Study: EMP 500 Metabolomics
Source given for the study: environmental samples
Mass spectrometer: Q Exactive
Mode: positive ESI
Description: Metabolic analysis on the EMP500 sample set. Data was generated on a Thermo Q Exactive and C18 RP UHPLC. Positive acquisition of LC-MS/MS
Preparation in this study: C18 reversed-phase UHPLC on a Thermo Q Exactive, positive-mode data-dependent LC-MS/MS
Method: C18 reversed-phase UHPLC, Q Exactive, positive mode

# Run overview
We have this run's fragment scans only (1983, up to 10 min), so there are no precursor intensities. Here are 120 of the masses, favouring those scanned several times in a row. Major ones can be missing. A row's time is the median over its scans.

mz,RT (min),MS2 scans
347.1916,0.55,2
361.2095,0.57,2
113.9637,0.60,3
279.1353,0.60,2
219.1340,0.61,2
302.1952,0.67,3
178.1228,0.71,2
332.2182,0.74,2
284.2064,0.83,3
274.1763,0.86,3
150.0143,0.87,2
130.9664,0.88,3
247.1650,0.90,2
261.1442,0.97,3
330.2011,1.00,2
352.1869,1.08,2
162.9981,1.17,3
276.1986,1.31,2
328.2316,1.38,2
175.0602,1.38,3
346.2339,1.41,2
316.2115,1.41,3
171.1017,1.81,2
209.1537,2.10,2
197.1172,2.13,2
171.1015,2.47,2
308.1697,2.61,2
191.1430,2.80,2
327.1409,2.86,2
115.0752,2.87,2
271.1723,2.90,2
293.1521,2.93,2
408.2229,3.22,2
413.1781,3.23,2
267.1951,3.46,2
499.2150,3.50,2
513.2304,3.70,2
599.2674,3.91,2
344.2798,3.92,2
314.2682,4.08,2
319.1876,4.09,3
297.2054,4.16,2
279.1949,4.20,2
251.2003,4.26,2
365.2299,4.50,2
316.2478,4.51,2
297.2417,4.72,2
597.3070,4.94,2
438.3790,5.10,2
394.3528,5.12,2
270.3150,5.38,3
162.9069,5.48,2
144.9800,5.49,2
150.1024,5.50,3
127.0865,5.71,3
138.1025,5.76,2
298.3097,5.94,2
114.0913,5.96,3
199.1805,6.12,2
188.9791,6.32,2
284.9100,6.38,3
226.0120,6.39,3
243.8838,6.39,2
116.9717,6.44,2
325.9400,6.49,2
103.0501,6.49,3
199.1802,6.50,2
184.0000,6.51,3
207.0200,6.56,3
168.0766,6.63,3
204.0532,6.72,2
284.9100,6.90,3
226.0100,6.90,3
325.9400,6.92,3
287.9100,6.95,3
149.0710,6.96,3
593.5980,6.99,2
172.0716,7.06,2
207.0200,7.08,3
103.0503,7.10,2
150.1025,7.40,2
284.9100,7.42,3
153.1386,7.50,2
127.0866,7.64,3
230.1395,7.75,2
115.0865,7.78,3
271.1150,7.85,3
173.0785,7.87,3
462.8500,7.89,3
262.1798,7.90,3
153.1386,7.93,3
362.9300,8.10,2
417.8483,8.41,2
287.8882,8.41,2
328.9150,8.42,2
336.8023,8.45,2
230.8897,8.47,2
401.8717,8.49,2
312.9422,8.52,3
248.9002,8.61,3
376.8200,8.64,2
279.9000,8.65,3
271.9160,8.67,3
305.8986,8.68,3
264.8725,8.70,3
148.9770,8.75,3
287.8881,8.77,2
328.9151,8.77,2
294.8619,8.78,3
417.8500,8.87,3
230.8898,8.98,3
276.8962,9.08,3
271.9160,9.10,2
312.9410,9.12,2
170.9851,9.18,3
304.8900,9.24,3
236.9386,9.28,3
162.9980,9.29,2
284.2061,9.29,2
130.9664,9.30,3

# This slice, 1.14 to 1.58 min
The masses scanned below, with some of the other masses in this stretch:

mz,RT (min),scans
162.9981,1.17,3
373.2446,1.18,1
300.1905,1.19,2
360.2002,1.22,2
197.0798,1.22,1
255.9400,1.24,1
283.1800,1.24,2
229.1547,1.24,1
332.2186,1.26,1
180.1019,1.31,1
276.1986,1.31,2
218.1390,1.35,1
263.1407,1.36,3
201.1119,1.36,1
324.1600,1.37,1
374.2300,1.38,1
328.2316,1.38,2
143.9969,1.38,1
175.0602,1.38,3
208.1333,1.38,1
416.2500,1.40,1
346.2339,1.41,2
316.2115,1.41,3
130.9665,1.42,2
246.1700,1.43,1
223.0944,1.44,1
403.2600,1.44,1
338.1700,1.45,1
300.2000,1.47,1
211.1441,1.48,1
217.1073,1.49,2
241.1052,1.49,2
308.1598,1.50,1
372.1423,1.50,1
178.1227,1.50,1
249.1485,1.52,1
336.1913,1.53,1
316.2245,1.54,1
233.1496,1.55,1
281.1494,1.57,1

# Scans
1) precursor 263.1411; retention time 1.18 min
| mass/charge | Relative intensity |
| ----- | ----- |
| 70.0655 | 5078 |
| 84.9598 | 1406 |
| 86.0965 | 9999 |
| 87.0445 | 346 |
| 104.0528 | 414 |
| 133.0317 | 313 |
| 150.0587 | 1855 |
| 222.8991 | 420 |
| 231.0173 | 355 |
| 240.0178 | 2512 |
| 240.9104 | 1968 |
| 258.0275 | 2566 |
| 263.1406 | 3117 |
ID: Ion C11H23N2O3S+, likely [M+H]+ of C11H22N2O3S; structure open. A better scan would help confirm this.
Ranked candidates for C11H22N2O3S [M+H]+:
methionylisoleucine, CCC(C)C(NC(=O)C(N)CCSC)C(=O)O 30%
something else 70%
Annotated peaks:
70.0655 C4H8N+
86.0965 C5H12N+
104.0528 C4H10NS+
150.0587 C5H12NO2S+
263.1406 precursor

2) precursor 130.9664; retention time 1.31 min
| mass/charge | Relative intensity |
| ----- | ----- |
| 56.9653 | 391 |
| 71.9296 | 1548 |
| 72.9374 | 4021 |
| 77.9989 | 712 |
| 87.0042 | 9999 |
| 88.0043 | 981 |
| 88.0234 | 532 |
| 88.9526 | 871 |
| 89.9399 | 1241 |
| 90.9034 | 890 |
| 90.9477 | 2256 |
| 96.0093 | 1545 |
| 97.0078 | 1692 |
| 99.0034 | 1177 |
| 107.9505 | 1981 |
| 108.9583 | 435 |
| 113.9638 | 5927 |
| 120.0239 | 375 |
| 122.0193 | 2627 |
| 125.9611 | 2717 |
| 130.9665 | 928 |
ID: Reads as iron adduct ion (FeC2H5NO2+).

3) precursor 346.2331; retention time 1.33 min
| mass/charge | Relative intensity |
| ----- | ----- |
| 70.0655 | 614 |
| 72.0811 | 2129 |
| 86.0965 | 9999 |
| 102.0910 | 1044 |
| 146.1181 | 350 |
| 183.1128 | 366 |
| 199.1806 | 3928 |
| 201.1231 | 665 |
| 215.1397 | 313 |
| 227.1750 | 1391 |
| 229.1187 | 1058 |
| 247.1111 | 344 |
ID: Tentatively Leu-Thr-Ile, CCC(C)C(NC(=O)C(NC(=O)C(N)CC(C)C)C(C)O)C(=O)O or a related isomer (C16H31N3O5, [M+H]+). Likely class: Polypeptides.
Annotated peaks:
70.0655 C4H8N+
72.0811 C4H10N+
86.0965 C5H12N+
102.0910 C5H12NO+
199.1806 C11H23N2O+
201.1231 C9H17N2O3+
227.1750 C12H23N2O2+
229.1187 C10H17N2O4+

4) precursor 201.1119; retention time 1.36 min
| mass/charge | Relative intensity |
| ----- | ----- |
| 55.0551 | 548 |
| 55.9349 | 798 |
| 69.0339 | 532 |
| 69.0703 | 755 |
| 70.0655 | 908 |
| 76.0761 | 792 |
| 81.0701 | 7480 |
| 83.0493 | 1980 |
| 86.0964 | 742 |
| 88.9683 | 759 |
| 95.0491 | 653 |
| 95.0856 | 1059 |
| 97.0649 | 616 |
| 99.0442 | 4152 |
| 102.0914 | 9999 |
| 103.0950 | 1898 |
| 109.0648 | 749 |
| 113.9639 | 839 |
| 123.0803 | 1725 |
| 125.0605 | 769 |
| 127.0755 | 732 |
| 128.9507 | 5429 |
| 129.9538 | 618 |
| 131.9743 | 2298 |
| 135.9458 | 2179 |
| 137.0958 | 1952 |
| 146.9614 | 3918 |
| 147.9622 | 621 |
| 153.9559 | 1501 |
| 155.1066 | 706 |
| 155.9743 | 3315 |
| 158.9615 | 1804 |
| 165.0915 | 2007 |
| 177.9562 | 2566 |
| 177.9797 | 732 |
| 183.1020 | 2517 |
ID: Ion C10H17O4+, likely [M+H]+ of C10H16O4; structure open. Some main peaks are unassigned, so the spectrum may be mixed.

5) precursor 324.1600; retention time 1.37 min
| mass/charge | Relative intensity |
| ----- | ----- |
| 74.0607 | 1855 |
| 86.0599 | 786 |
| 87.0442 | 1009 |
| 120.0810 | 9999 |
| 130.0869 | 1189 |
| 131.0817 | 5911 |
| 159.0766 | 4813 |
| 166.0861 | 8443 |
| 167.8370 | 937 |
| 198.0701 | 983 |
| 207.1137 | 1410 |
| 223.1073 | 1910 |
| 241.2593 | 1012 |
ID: Low-mass fragments fit 159.0766 C6H11N2O3+, 131.0817 C5H11N2O2+, 130.0869 C6H12NO2+, 120.0810 C8H10N+, 87.0442 C4H7O2+, 86.0599 C4H8NO+, 74.0607 C3H8NO+. Often a marker: 120.0810 (phenylalanine immonium); isomers are possible.

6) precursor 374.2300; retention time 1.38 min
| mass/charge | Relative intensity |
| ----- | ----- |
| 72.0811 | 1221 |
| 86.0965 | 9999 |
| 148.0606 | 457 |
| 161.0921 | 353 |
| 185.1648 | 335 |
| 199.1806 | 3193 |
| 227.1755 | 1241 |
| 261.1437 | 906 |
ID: Tentatively Ile-Ile-Glu, CCC(C)C(N)C(=O)NC(C(=O)NC(CCC(=O)O)C(=O)O)C(C)CC or a related isomer (C17H31N3O6, [M+H]+).
Ranked candidates for C17H31N3O6 [M+H]+:
Ile-Ile-Glu, CCC(C)C(N)C(=O)NC(C(=O)NC(CCC(=O)O)C(=O)O)C(C)CC 16%
Leu-Leu-Glu, CC(C)CC(N)C(=O)NC(CC(C)C)C(=O)NC(CCC(=O)O)C(=O)O 10%
Ile-Leu-Glu, CCC(C)C(N)C(=O)NC(CC(C)C)C(=O)NC(CCC(=O)O)C(=O)O 7%
Leu-Ile-Glu, CCC(C)C(NC(=O)C(N)CC(C)C)C(=O)NC(CCC(=O)O)C(=O)O 5%
something else 62%
Annotated peaks:
72.0811 C4H10N+
86.0965 C5H12N+
148.0606 C5H10NO4+
199.1806 C11H23N2O+
227.1755 C12H23N2O2+
261.1437 C11H21N2O5+

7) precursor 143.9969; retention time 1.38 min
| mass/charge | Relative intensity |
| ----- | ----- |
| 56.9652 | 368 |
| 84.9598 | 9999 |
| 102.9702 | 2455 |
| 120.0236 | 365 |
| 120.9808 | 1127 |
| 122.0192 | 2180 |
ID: Reads as inorganic or metal-containing ion.

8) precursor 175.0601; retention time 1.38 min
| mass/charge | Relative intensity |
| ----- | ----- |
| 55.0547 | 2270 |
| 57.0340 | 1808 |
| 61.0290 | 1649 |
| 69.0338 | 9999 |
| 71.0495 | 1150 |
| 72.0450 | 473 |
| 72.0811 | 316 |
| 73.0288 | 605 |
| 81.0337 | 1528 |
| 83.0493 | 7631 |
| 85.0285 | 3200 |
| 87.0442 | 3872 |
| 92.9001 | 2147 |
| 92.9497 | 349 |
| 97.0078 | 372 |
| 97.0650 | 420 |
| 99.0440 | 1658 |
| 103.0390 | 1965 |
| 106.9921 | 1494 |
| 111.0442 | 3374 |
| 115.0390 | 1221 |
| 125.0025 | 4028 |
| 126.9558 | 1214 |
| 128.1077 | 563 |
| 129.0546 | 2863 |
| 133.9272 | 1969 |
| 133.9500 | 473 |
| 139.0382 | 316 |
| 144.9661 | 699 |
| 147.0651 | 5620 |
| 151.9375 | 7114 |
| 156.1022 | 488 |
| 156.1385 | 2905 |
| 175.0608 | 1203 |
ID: Ion C7H11O5+, likely [M+H]+ of C7H10O5; structure open.
Ranked candidates:
O=COC1COC2C(O)COC12 as [M+H]+ 41%
[2-(3,4-dihydroxyoxolan-2-yl)-2-hydroxyethyl] formate, O=COCC(O)C1OCC(O)C1O as [M+H-H2O]+ 6%
3,5,10,11-tetraoxatricyclo[6.2.1.02,6]undecan-7-ol, OC1C2COC(O2)C2OCOC12 as [M+H]+ 6%
something else 47%
Annotated peaks:
55.0547 C4H7+
57.0340 C3H5O+
61.0290 C2H5O2+
69.0338 C4H5O+
71.0495 C4H7O+
73.0288 C3H5O2+
81.0337 C5H5O+ (C2H6O4 lost)
83.0493 C5H7O+ (C2H4O4 lost)
85.0285 C4H5O2+ (C3H6O3 lost)
87.0442 C4H7O2+ (C3H4O3 lost)
97.0650 C6H9O+ (CH2O4 lost)
99.0440 C5H7O2+ (C2H4O3 lost)
103.0390 C4H7O3+ (C3H4O2 lost)
111.0442 C6H7O2+ (CH2O2 + H2O lost)
115.0390 C5H7O3+ (C2H4O2 lost)
129.0546 C6H9O3+ (CH2O2 lost)
147.0651 C6H11O4+ (CO lost)
175.0608 precursor

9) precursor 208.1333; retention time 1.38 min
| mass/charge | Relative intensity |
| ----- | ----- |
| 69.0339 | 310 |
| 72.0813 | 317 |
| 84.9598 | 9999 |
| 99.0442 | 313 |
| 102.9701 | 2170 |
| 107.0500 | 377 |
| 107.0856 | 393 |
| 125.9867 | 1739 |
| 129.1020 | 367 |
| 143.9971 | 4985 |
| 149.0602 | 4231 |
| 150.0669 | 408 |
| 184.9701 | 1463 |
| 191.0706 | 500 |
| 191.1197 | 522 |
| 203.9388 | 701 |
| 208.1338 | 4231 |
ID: Best ion formula, uncertain: C12H18NO2+. Some main peaks are unassigned, so the spectrum may be mixed.

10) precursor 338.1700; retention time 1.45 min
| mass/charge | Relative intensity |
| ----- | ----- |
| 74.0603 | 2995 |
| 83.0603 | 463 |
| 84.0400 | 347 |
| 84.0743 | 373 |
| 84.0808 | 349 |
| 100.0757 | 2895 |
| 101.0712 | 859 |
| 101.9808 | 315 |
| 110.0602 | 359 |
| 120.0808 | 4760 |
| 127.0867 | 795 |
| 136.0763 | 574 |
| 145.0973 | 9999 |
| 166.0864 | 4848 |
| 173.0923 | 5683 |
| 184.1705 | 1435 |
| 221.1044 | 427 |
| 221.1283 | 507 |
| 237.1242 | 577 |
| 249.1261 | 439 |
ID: Tentatively Thr-Ala-Phe, CC(NC(=O)C(N)C(C)O)C(=O)NC(Cc1ccccc1)C(=O)O or a related isomer (C16H23N3O5, [M+H]+).
Ranked candidates for C16H23N3O5 [M+H]+:
Thr-Ala-Phe, CC(NC(=O)C(N)C(C)O)C(=O)NC(Cc1ccccc1)C(=O)O 27%
Ala-Thr-Phe, CC(N)C(=O)NC(C(=O)NC(Cc1ccccc1)C(=O)O)C(C)O 5%
something else 68%
Annotated peaks:
74.0603 C3H8NO+
83.0603 C4H7N2+
100.0757 C5H10NO+
101.0712 C4H9N2O+
120.0808 C8H10N+
127.0867 C6H11N2O+
136.0763 C8H10NO+
145.0973 C6H13N2O2+
166.0864 C9H12NO2+
173.0923 C7H13N2O3+
221.1283 C12H17N2O2+
237.1242 C12H17N2O3+

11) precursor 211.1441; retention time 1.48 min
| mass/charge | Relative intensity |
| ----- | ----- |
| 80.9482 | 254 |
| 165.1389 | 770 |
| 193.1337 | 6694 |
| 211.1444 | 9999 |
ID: Ion C11H19N2O2+, likely [M+H]+ of C11H18N2O2; structure open.
Ranked candidates for C11H18N2O2 [M+H]+:
8-(1H-imidazol-5-yl)octanoic acid, O=C(O)CCCCCCCc1cnc[nH]1 49%
something else 51%
Annotated peaks:
165.1389 C10H17N2+ (CH2O2 lost)
193.1337 C11H17N2O+ (H2O lost)
211.1444 precursor

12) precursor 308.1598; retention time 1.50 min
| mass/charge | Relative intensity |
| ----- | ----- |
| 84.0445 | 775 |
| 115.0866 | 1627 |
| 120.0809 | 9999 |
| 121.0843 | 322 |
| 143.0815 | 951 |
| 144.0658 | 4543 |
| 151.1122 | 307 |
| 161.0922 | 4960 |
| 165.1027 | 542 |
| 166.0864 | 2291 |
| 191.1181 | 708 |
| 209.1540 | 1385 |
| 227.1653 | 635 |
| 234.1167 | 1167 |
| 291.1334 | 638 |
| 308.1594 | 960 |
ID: Ion C15H22N3O4+, likely [M+H]+ of C15H21N3O4; structure open.
Annotated peaks:
84.0445 C4H6NO+
115.0866 C5H11N2O+
120.0809 C8H10N+
143.0815 C6H11N2O2+
144.0658 C6H10NO3+
161.0922 C6H13N2O3+
165.1027 C9H13N2O+
166.0864 C9H12NO2+
191.1181 C11H15N2O+
209.1540 C13H21O2+ (C2HN3O2 lost)
291.1334 C15H19N2O4+ (NH3 lost)
308.1594 precursor

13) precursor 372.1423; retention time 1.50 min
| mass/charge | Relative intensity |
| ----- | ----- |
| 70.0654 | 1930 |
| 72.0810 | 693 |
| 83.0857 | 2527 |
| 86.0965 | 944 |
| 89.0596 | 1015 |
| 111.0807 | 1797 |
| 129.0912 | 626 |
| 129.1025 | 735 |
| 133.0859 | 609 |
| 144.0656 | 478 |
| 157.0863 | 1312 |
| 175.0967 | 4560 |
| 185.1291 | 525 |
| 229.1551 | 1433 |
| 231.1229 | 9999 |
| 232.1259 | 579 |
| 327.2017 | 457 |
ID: Mass differences fit C2H8NO4P to 231.1229. Low-mass fragments fit 157.0863 C8H13O3+, 129.1025 C6H13N2O+, 129.0912 C7H13O2+, 111.0807 C7H11O+, 89.0596 C4H9O2+, 86.0965 C5H12N+, 83.0857 C6H11+, 72.0810 C4H10N+, 70.0654 C4H8N+. Often a marker: 70.0654 (proline immonium); isomers are possible.

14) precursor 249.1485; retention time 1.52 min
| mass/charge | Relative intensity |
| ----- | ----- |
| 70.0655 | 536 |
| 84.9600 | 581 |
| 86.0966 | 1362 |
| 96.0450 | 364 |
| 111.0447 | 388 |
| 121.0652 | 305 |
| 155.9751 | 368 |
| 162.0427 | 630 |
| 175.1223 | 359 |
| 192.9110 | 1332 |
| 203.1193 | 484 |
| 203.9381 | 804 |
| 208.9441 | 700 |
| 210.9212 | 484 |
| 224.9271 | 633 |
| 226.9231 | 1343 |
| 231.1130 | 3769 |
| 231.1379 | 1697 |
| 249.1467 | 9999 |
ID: Mass differences fit H2O to 231.1379. Low-mass fragments fit 121.0652 C8H9O+, 111.0447 C6H7O2+, 86.0966 C5H12N+, 70.0655 C4H8N+. Often a marker: 86.0966 (leucine or isoleucine immonium); isomers are possible.

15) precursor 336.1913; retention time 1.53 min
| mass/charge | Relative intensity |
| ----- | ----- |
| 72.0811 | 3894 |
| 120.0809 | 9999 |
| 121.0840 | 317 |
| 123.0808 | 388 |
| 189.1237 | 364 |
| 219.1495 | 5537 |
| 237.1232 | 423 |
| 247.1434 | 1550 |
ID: Ion C17H26N3O4+, likely [M+H]+ of C17H25N3O4; structure open.
Ranked candidates for C17H25N3O4 [M+H]+:
Phe-Val-Ala, CC(NC(=O)C(NC(=O)C(N)Cc1ccccc1)C(C)C)C(=O)O 45%
Phe-Ala-Val, CC(NC(=O)C(N)Cc1ccccc1)C(=O)NC(C(=O)O)C(C)C 8%
something else 47%
Annotated peaks:
72.0811 C4H10N+
120.0809 C8H10N+
219.1495 C13H19N2O+
237.1232 C12H17N2O3+ (C5H9NO lost)
247.1434 C14H19N2O2+ (C3H7NO2 lost)

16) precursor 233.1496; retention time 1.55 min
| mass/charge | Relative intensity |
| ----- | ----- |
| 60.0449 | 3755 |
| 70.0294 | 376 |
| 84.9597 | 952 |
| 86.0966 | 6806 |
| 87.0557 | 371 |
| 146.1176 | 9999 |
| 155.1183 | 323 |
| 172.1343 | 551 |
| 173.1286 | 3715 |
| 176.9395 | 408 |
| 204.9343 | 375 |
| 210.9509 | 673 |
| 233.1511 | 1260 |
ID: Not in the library, but it fragments like Ser-Ile (CCC(C)C(NC(=O)C(N)CO)C(=O)O) offset by +14.0157 = +CH2. Formula C10H20N2O4, [M+H]+. Most simply one more CH2 (methylated form or homolog), position undetermined. The link is tentative.
Annotated peaks:
60.0449 C2H6NO+
86.0966 C5H12N+
87.0557 C3H7N2O+
146.1176 C7H16NO2+ (C3H5NO2 lost)
155.1183 C8H15N2O+ (C2H6O3 lost)
173.1286 C8H17N2O2+ (C2H4O2 lost)
233.1511 precursor

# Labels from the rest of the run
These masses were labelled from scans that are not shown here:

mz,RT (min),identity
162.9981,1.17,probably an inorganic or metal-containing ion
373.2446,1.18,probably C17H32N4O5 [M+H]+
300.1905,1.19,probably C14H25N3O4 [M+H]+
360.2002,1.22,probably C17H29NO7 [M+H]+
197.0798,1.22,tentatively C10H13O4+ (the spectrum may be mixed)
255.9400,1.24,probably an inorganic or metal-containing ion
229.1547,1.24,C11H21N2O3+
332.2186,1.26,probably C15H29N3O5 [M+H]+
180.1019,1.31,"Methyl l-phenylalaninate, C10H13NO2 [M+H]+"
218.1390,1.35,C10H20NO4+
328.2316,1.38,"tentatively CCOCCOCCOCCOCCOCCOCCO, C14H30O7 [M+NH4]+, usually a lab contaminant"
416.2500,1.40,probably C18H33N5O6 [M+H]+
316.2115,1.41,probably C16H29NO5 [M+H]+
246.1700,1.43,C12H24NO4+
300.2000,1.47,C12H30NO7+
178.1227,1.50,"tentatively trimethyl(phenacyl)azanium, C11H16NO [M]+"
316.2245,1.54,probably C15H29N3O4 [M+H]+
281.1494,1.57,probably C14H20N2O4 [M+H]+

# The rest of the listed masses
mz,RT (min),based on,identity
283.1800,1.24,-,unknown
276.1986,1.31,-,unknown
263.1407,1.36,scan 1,probably C11H22N2O3S [M+H]+
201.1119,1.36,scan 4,probably C10H16O4 [M+H]+ (the spectrum may be mixed)
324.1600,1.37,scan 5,unknown
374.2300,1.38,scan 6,"tentatively Ile-Ile-Glu or an isomer, C17H31N3O6 [M+H]+"
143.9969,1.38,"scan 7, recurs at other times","probably an inorganic or metal-containing ion (perhaps background, or a peak's tail)"
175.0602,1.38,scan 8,probably C7H10O5 [M+H]+
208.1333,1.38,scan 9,tentatively C12H18NO2+ (the spectrum may be mixed)
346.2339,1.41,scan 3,"tentatively Leu-Thr-Ile or an isomer, C16H31N3O5 [M+H]+"
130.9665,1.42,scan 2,probably an iron adduct ion
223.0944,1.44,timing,probably [M+Na]+ of the molecule that gives 201.1119 (C10H16O4)
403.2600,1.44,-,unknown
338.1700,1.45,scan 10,"tentatively Thr-Ala-Phe or an isomer, C16H23N3O5 [M+H]+"
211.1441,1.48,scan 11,probably C11H18N2O2 [M+H]+
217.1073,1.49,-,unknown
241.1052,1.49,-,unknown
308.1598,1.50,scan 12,probably C15H21N3O4 [M+H]+
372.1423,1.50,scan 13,unknown
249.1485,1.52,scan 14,unknown
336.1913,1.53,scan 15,probably C17H25N3O4 [M+H]+
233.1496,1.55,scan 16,probably C10H20N2O4 [M+H]+

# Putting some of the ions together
- At 1.36 min, 2 masses probably come from one molecule, C10H16O4: 201.1119 [M+H]+ and 223.0944 [M+Na]+.